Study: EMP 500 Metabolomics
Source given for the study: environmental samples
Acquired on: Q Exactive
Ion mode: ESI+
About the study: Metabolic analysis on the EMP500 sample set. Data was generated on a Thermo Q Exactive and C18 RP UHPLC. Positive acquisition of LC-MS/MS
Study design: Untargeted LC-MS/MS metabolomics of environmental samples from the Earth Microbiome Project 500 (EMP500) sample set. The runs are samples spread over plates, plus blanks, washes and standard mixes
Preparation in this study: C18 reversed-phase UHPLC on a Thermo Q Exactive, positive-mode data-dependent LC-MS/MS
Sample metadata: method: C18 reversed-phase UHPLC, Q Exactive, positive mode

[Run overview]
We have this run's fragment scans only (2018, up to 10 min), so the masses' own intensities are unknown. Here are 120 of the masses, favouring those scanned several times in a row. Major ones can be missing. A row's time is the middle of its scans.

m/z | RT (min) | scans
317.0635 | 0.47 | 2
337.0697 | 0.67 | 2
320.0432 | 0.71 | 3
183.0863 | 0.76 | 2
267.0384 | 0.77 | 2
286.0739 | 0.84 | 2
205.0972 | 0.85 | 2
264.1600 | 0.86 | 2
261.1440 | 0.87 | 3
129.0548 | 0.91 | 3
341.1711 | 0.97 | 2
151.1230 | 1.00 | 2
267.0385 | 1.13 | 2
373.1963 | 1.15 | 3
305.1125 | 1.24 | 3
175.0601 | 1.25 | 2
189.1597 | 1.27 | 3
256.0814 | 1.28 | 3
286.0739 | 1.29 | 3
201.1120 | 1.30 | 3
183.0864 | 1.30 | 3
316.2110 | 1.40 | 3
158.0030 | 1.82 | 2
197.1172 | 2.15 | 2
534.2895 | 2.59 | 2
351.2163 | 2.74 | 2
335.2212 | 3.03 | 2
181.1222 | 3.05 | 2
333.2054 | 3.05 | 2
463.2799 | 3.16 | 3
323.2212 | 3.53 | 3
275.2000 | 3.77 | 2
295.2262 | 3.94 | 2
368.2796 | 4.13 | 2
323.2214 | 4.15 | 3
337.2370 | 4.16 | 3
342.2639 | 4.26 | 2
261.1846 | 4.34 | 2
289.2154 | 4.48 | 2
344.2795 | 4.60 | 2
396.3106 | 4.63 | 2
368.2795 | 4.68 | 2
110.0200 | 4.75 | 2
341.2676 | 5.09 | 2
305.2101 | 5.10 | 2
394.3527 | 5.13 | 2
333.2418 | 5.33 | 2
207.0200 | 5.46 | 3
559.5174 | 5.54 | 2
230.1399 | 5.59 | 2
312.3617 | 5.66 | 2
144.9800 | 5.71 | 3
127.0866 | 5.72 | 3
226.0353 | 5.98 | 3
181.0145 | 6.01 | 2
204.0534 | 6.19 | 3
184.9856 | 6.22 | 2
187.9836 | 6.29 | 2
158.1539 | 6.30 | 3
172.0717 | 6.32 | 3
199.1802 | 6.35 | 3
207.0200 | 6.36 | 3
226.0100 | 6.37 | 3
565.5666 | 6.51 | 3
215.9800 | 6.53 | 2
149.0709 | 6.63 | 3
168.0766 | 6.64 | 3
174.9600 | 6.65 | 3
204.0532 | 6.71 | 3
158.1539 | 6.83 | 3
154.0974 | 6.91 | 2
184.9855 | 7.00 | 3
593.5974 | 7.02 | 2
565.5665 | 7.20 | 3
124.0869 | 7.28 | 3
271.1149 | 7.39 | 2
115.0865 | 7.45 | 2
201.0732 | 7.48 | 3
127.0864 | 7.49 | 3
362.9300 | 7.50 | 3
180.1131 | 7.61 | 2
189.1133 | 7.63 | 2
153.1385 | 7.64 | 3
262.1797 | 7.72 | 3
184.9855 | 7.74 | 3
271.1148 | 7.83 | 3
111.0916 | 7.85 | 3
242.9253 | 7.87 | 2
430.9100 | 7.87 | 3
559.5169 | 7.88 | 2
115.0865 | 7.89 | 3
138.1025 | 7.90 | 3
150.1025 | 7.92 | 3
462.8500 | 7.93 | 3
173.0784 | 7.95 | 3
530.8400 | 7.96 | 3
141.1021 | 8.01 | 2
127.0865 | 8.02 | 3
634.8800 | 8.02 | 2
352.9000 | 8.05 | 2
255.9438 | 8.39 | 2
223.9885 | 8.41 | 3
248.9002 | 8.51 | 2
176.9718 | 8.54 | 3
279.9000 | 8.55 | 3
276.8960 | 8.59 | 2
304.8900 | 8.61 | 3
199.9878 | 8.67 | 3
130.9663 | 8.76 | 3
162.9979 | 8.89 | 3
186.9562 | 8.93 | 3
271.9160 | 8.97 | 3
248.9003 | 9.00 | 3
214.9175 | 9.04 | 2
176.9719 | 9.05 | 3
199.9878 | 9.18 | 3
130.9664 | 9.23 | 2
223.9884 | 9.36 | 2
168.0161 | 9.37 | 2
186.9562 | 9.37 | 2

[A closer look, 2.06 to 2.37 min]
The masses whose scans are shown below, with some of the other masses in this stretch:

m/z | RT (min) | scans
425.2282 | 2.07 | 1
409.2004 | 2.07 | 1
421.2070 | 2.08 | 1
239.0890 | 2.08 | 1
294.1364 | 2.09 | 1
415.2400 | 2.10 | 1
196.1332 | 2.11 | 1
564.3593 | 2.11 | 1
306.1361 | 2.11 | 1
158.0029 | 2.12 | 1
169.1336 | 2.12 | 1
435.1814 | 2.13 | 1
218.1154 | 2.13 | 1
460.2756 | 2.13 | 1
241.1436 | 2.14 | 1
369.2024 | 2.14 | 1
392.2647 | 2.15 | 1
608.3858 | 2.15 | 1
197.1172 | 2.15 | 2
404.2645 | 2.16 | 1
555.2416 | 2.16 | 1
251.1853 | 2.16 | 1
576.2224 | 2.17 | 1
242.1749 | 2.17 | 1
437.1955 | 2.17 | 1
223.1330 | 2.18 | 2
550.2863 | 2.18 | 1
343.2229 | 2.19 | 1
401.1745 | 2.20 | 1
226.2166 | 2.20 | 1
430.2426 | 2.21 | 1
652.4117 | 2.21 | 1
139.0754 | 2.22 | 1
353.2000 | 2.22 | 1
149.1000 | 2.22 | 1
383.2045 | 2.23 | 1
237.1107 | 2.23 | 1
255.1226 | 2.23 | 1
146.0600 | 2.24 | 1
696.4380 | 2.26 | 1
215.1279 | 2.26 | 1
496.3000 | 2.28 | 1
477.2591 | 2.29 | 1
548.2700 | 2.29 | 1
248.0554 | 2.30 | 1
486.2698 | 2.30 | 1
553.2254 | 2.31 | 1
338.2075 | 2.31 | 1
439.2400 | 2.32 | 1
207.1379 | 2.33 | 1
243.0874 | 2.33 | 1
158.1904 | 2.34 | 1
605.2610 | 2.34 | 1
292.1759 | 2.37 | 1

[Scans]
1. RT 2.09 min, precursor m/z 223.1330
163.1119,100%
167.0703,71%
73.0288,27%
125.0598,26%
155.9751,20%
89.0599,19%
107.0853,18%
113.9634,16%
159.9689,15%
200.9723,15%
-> Ion C13H19O3+, likely [M+H]+ of C13H18O3; structure open. Estimated probability 0.76.
Peaks: m/z 73.0288 C3H5O2+; m/z 107.0853 C8H11+; m/z 125.0598 C7H9O2+; m/z 163.1119 C11H15O+; m/z 167.0703 C9H11O3+

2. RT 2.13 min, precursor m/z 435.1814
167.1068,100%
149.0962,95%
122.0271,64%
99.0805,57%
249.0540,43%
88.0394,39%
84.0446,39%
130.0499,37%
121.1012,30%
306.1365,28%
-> Low-mass fragments fit 130.0499 C5H8NO3+, 121.1012 C9H13+, 88.0394 C3H6NO2+, 84.0446 C4H6NO+. Possible markers: 84.0446 (glutamate or glutamine fragment). No formula scored well. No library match.

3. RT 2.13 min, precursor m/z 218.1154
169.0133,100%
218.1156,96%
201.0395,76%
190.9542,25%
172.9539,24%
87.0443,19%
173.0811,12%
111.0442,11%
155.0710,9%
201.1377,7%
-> Best ion formula, uncertain: C11H17NNaO2+. A better scan would help confirm this. Much of the strong signal is not assigned to this ion.

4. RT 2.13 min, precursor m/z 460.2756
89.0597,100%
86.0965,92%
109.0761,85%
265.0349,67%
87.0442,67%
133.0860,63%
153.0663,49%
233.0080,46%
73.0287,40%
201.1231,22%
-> Best ion formula, uncertain: C19H42NO11+. Estimated probability 0.72.
Peaks: m/z 73.0287 C3H5O2+; m/z 87.0442 C4H7O2+; m/z 89.0597 C4H9O2+; m/z 133.0860 C6H13O3+

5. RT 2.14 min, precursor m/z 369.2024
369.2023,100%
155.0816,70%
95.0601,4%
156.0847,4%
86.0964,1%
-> Best ion formula, uncertain: C21H30NaO4+. Another ion of the same compound would help confirm this.

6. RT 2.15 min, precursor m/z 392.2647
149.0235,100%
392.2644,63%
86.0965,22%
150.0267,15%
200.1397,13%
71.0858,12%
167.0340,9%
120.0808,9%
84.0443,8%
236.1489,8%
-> Low-mass fragments fit 120.0808 C8H10N+, 86.0965 C5H12N+, 84.0443 C4H6NO+, 71.0858 C5H11+. Possible markers: 86.0965 (leucine or isoleucine immonium). No formula scored well. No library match.

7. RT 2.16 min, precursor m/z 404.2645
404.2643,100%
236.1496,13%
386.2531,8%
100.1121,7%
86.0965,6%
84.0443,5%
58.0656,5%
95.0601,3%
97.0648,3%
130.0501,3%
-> Precursor loses H2O to 386.2531. Ranked ion formulas (unconfirmed): C20H38NO7+ 0.82; C21H34N5O3+ 0.17. If right, neutral C20H37NO7, [M+H]+. Under C20H38NO7+: assigned ions: 386.2531 C20H36NO6+, 236.1496 C10H22NO5+, 130.0501 C5H8NO3+, 100.1121 C6H14N+, 97.0648 C6H9O+, 86.0965 C5H12N+, 84.0443 C4H6NO+, 58.0656 C3H8N+. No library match.

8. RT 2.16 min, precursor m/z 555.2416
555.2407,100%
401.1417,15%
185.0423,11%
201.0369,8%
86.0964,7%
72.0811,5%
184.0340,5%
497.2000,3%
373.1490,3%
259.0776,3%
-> Low-mass fragments fit 86.0964 C5H12N+, 72.0811 C4H10N+. Possible markers: 86.0964 (leucine or isoleucine immonium). No formula scored well. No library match.

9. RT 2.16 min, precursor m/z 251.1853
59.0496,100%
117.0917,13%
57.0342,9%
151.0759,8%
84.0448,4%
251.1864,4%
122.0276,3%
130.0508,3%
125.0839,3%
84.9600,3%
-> [M+H]+ of C12H26O5; best candidate, uncertain: Tetrapropylene glycol, CC(O)COC(C)COC(C)COC(C)CO. Estimated probability 0.51.
Peaks: m/z 57.0342 C3H5O+; m/z 59.0496 C3H7O+; m/z 117.0917 C6H13O2+; m/z 251.1864 C12H27O5+ precursor
Ranked candidates for C12H26O5 [M+H]+: Tetrapropylene glycol, CC(O)COC(C)COC(C)COC(C)CO: 0.51; CC(O)COCC(C)OC(C)COCC(C)O: 0.07; 1-[2-[2-(2-hydroxypropoxy)propoxy]propoxy]propan-2-ol, CC(O)COCC(C)OCC(C)OCC(C)O: 0.06; 3-[3-[3-(3-hydroxypropoxy)propoxy]propoxy]propan-1-ol, OCCCOCCCOCCCOCCCO: 0.04; other: 0.32

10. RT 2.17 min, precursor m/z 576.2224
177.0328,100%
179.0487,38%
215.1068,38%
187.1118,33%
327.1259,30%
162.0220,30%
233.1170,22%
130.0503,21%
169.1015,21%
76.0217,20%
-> Low-mass fragments fit 169.1015 C13H13+, 130.0503 C5H8NO3+. No formula scored well. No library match.

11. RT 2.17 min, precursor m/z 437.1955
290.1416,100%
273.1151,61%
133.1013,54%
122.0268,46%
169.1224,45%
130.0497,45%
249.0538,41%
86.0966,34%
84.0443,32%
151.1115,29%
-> Low-mass fragments fit 133.1013 C10H13+, 130.0497 C5H8NO3+, 86.0966 C5H12N+, 84.0443 C4H6NO+. Possible markers: 86.0966 (leucine or isoleucine immonium), 84.0443 (glutamate or glutamine fragment). Ranked ion formulas (unconfirmed): C18H33N2O8S+ 0.43. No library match.

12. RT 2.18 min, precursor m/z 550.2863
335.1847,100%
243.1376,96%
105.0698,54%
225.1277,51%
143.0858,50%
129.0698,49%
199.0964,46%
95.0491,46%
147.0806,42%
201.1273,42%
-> Ranked ion formulas (unconfirmed): C25H44NO12+ 0.66. If right, neutral C25H40O12, [M+NH4]+. Under C25H44NO12+: fragment formulas: 243.1376 C16H19O2+, 225.1277 C16H17O+, 201.1273 C14H17O+, 199.0964 C10H15O4+, 147.0806 C10H11O+, 143.0858 C11H11+, 129.0698 C10H9+, 105.0698 C8H9+, 95.0491 C6H7O+. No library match.

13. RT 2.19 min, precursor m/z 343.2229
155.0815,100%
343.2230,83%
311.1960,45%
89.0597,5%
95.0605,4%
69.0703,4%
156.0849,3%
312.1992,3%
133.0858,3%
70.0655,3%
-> Precursor loses CH4O to 311.1960. Ranked ion formulas (unconfirmed): C17H31N2O5+ 0.73. If right, neutral C17H30N2O5, [M+H]+. Under C17H31N2O5+: assigned ions: 311.1960 C16H27N2O4+, 155.0815 C7H11N2O2+, 95.0605 C5H7N2+. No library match.

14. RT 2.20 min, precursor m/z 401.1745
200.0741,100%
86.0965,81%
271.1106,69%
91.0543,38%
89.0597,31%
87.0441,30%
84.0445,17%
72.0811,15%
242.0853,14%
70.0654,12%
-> Ion C18H29N2O6S+, likely [M+H]+ of C18H28N2O6S; structure open. Estimated probability 0.91. Likely class: Carboxylic acids and derivatives.
Peaks: m/z 70.0654 C4H8N+; m/z 72.0811 C4H10N+; m/z 84.0445 C4H6NO+; m/z 86.0965 C5H12N+; m/z 87.0441 C4H7O2+; m/z 89.0597 C4H9O2+; m/z 91.0543 C7H7+; m/z 200.0741 C9H14NO2S+; m/z 242.0853 C11H16NO3S+; m/z 271.1106 C12H19N2O3S+
Ranked candidates for C18H28N2O6S [M+H]+: CC(C)(CO)C(O)C(=O)NCCC(=O)NCCS(=O)(=O)Cc1ccccc1 (in silico): 0.20; other: 0.80

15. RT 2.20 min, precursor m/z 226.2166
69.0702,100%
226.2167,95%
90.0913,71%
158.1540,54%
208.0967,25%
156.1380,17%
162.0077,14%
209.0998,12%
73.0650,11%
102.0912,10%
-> Ion C14H28NO+, likely [M+H]+ of C14H27NO; structure open. Estimated probability 0.87.
Peaks: m/z 69.0702 C5H9+; m/z 73.0650 C4H9O+; m/z 90.0913 C4H12NO+; m/z 102.0912 C5H12NO+; m/z 156.1380 C9H18NO+; m/z 158.1540 C9H20NO+; m/z 226.2167 C14H28NO+ precursor

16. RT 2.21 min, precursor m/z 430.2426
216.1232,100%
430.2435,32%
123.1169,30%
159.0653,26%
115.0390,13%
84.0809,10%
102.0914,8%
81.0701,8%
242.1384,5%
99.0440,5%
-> [M+H]+ of C21H35NO8, probably COC(=O)CCC(=O)OCCN1C(C)(C)CC(OC(=O)CCC(=O)OC)CC1(C)C. Estimated probability 0.78. Likely class: Carboxylic acids and derivatives.
Peaks: m/z 81.0701 C6H9+; m/z 84.0809 C5H10N+ tetrahydropyridinium (piperidine type); m/z 99.0440 C5H7O2+; m/z 102.0914 C5H12NO+; m/z 115.0390 C5H7O3+; m/z 123.1169 C9H15+; m/z 159.0653 C7H11O4+; m/z 216.1232 C10H18NO4+; m/z 242.1384 C12H20NO4+; m/z 430.2435 C21H36NO8+ precursor
Ranked candidates for C21H35NO8 [M+H]+: COC(=O)CCC(=O)OCCN1C(C)(C)CC(OC(=O)CCC(=O)OC)CC1(C)C: 0.78; other: 0.22

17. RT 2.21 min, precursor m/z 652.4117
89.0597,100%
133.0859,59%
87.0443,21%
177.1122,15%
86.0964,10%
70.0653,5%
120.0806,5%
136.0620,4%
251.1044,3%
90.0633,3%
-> [M+NH4]+ of C28H58O15, probably HO-PEG14-OH, OCCOCCOCCOCCOCCOCCOCCOCCOCCOCCOCCOCCOCCOCCO. Estimated probability 0.84.
Peaks: m/z 87.0443 C4H7O2+; m/z 89.0597 C4H9O2+; m/z 133.0859 C6H13O3+; m/z 177.1122 C8H17O4+
Ranked candidates for C28H58O15 [M+NH4]+: HO-PEG14-OH, OCCOCCOCCOCCOCCOCCOCCOCCOCCOCCOCCOCCOCCOCCO: 0.84; other: 0.16

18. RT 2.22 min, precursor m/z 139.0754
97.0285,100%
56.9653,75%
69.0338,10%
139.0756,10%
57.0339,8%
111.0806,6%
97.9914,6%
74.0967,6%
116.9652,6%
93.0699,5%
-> Ion formula C8H11O2+; adduct and structure open. Estimated probability 0.99.
Peaks: m/z 57.0339 C3H5O+; m/z 69.0338 C4H5O+; m/z 93.0699 C7H9+; m/z 97.0285 C5H5O2+; m/z 111.0806 C7H11O+; m/z 139.0756 C8H11O2+ precursor
Ranked candidates for C8H10O2 [M+H]+: CCCC(=O)c1ccco1: 0.10; other: 0.90

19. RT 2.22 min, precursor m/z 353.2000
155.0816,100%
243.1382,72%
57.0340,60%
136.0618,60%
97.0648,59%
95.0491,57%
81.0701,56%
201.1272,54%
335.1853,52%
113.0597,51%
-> Low-mass fragments fit 81.0701 C6H9+, 57.0340 C3H5O+. No formula scored well. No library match.

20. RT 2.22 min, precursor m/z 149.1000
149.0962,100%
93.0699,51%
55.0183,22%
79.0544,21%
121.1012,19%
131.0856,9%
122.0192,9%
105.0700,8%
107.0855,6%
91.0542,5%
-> No formula scored well. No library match.

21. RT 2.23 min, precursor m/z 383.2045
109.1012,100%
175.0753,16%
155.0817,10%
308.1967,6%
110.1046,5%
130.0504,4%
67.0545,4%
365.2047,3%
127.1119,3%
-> Best ion formula, uncertain: C18H32NaO7+. The call may need more than this one scan. Estimated probability 0.55.
Peaks: m/z 109.1012 C8H13+; m/z 175.0753 C11H11O2+
Ranked candidates for C18H32O7 [M+Na]+: Tributyl citrate, CCCCOC(=O)CC(O)(CC(=O)OCCCC)C(=O)OCCCC: 0.31; tris(2-methylpropyl) 2-hydroxypropane-1,2,3-tricarboxylate, CC(C)COC(=O)CC(O)(CC(=O)OCC(C)C)C(=O)OCC(C)C: 0.07; other: 0.62

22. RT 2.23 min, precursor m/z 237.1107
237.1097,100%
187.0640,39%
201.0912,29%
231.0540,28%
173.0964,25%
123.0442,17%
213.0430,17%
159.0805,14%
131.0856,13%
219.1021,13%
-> Low-mass fragments fit 131.0856 C10H11+, 123.0442 C7H7O2+. No formula scored well. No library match.

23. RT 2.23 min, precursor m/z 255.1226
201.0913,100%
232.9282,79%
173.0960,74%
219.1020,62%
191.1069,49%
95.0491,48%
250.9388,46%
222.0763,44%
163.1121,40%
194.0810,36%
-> Best ion formula, uncertain: C13H19O5+. Estimated probability 0.88.
Peaks: m/z 95.0491 C6H7O+; m/z 163.1121 C11H15O+; m/z 173.0960 C12H13O+; m/z 191.1069 C12H15O2+; m/z 201.0913 C13H13O2+; m/z 219.1020 C13H15O3+

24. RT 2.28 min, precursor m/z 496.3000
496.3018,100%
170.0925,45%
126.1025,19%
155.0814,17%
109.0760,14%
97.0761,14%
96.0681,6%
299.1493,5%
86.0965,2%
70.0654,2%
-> Low-mass fragments fit 126.1025 C6H12N3+, 109.0760 C6H9N2+, 97.0761 C5H9N2+, 86.0965 C5H12N+. No formula scored well. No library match.

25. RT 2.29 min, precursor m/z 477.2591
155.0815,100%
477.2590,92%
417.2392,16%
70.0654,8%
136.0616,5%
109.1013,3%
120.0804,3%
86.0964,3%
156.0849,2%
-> Precursor loses C2H4O2 to 417.2392. Low-mass fragments fit 70.0654 C4H8N+. No formula scored well. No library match.

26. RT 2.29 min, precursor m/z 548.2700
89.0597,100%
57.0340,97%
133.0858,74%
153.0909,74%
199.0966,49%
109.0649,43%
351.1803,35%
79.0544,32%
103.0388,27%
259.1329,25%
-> Best ion formula, uncertain: C25H42NO12+. Estimated probability 0.59.
Peaks: m/z 57.0340 C3H5O+; m/z 79.0544 C6H7+; m/z 89.0597 C4H9O2+; m/z 103.0388 C4H7O3+; m/z 109.0649 C7H9O+; m/z 133.0858 C6H13O3+; m/z 153.0909 C9H13O2+; m/z 199.0966 C10H15O4+; m/z 259.1329 C16H19O3+; m/z 351.1803 C19H27O6+

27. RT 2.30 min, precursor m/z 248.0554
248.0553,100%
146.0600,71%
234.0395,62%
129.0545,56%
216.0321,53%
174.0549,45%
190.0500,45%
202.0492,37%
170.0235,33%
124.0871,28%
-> Ion C12H10NO5+, likely [M+H]+ of C12H9NO5; structure open. Estimated probability 0.99.
Peaks: m/z 146.0600 C9H8NO+; m/z 174.0549 C10H8NO2+; m/z 190.0500 C10H8NO3+; m/z 202.0492 C11H8NO3+; m/z 234.0395 C11H8NO5+; m/z 248.0553 C12H10NO5+ precursor

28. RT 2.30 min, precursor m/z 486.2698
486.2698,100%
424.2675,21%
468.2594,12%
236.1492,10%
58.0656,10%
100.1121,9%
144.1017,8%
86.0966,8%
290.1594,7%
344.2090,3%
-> Precursor loses H2O to 468.2594. Ranked ion formulas (unconfirmed): C24H40NO9+ 0.81. Under C24H40NO9+: assigned product ions: 468.2594 C24H38NO8+, 290.1594 C13H24NO6+, 236.1492 C10H22NO5+, 144.1017 C7H14NO2+, 100.1121 C6H14N+, 86.0966 C5H12N+, 58.0656 C3H8N+. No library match.

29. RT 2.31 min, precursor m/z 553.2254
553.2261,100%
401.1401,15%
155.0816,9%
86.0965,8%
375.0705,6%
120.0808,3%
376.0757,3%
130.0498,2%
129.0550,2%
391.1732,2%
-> Precursor loses C6H10O5 to 391.1732. Low-mass fragments fit 130.0498 C5H8NO3+, 129.0550 C6H9O3+, 120.0808 C8H10N+, 86.0965 C5H12N+. Possible markers: 120.0808 (phenylalanine immonium), 86.0965 (leucine or isoleucine immonium). No formula scored well. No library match.

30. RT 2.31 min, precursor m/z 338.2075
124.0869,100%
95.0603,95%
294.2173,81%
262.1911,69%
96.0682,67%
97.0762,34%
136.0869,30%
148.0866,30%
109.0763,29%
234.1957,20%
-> Best ion formula, uncertain: C17H28N3O4+. Another ion of the same compound would help confirm this. Estimated probability 0.52.
Peaks: m/z 95.0603 C5H7N2+; m/z 97.0762 C5H9N2+; m/z 109.0763 C6H9N2+; m/z 124.0869 C6H10N3+; m/z 136.0869 C7H10N3+; m/z 148.0866 C8H10N3+; m/z 234.1957 C14H24N3+; m/z 262.1911 C15H24N3O+; m/z 294.2173 C16H28N3O2+

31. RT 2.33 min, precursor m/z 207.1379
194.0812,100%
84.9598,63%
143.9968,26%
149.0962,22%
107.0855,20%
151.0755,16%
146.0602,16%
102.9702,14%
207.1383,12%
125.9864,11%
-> Ion C13H19O2+, likely [M+H]+ of C13H18O2; structure open. Much of the strong signal is not assigned to this ion.

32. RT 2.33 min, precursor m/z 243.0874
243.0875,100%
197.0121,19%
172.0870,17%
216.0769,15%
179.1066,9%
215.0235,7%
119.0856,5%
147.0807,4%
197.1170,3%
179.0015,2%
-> [M+H]+ of C12H10N4O2, probably lumichrome, Cc1cc2nc3[nH]c(=O)[nH]c(=O)c3nc2cc1C. Estimated probability 0.87.
Peaks: m/z 119.0856 C9H11+; m/z 147.0807 C10H11O+; m/z 172.0870 C10H10N3+; m/z 216.0769 C11H10N3O2+; m/z 243.0875 C12H11N4O2+ precursor
Ranked candidates for C12H10N4O2 [M+H]+: lumichrome, Cc1cc2nc3[nH]c(=O)[nH]c(=O)c3nc2cc1C: 0.87; other: 0.13

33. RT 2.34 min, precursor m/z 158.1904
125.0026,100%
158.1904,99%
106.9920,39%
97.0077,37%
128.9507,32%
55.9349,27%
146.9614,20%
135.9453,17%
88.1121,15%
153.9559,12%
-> Best ion formula, uncertain: C10H24N+. A better scan would help confirm this. Much of the strong signal is not assigned to this ion.

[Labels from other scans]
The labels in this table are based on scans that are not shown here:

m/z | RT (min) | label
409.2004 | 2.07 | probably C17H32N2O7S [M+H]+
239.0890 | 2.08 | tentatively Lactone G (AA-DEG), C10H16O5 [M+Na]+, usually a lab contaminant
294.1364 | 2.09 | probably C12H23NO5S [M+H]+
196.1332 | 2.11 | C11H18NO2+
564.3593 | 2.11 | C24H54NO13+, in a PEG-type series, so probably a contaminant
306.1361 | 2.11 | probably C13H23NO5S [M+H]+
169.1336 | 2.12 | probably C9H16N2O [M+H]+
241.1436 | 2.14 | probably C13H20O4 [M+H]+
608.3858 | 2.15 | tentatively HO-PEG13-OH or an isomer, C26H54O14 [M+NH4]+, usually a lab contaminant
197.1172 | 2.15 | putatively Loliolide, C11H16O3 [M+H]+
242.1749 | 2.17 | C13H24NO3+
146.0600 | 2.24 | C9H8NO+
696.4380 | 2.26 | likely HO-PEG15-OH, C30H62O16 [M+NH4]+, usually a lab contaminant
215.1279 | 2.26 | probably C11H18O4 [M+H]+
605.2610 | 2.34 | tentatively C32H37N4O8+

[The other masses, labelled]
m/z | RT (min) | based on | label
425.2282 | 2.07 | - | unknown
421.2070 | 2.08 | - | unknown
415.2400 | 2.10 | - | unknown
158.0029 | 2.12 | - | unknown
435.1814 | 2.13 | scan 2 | unknown
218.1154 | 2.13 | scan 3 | tentatively C11H17NNaO2+ (the spectrum may be mixed)
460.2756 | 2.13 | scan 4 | tentatively C19H42NO11+
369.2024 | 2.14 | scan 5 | tentatively C21H30NaO4+
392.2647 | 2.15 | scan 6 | unknown
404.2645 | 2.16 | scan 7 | unknown
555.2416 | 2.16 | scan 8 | unknown
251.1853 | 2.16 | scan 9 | tentatively Tetrapropylene glycol, C12H26O5 [M+H]+, usually a lab contaminant
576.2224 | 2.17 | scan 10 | unknown
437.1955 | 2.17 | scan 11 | unknown
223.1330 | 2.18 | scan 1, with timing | probably [M+H-H2O]+ of the molecule that gives 241.1436 (C13H20O4)
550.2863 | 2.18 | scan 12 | unknown
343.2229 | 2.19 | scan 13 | unknown
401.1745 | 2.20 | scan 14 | probably C18H28N2O6S [M+H]+
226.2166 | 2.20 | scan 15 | probably C14H27NO [M+H]+
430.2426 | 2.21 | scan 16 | likely COC(=O)CCC(=O)OCCN1C(C)(C)CC(OC(=O)CCC(=O)OC)CC1(C)C, C21H35NO8 [M+H]+, usually a lab contaminant
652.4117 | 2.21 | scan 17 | likely HO-PEG14-OH, C28H58O15 [M+NH4]+, usually a lab contaminant
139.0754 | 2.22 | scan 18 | C8H11O2+
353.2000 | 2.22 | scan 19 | unknown
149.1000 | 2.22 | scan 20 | unknown
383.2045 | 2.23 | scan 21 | tentatively C18H32NaO7+
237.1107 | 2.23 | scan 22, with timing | probably [M+Na]+ of the molecule that gives 215.1279 (C11H18O4)
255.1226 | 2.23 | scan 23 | tentatively C13H19O5+
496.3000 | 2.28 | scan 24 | unknown
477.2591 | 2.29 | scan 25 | unknown
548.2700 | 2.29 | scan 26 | tentatively C25H42NO12+
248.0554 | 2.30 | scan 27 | probably C12H9NO5 [M+H]+
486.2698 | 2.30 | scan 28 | unknown
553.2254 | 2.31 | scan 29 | unknown
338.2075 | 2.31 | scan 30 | tentatively C17H28N3O4+
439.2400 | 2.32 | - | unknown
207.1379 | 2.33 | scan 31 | probably C13H18O2 [M+H]+ (the spectrum may be mixed)
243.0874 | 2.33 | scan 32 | likely lumichrome, C12H10N4O2 [M+H]+
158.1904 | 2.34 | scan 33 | tentatively C10H24N+ (the spectrum may be mixed)
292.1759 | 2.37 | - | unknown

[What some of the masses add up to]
- At 2.14 min, 2 masses probably come from one molecule, C13H20O4: 241.1436 [M+H]+ and 223.1330 [M+H-H2O]+.
- At 2.26 min, 2 masses probably come from one molecule, C11H18O4: 215.1279 [M+H]+ and 237.1107 [M+Na]+.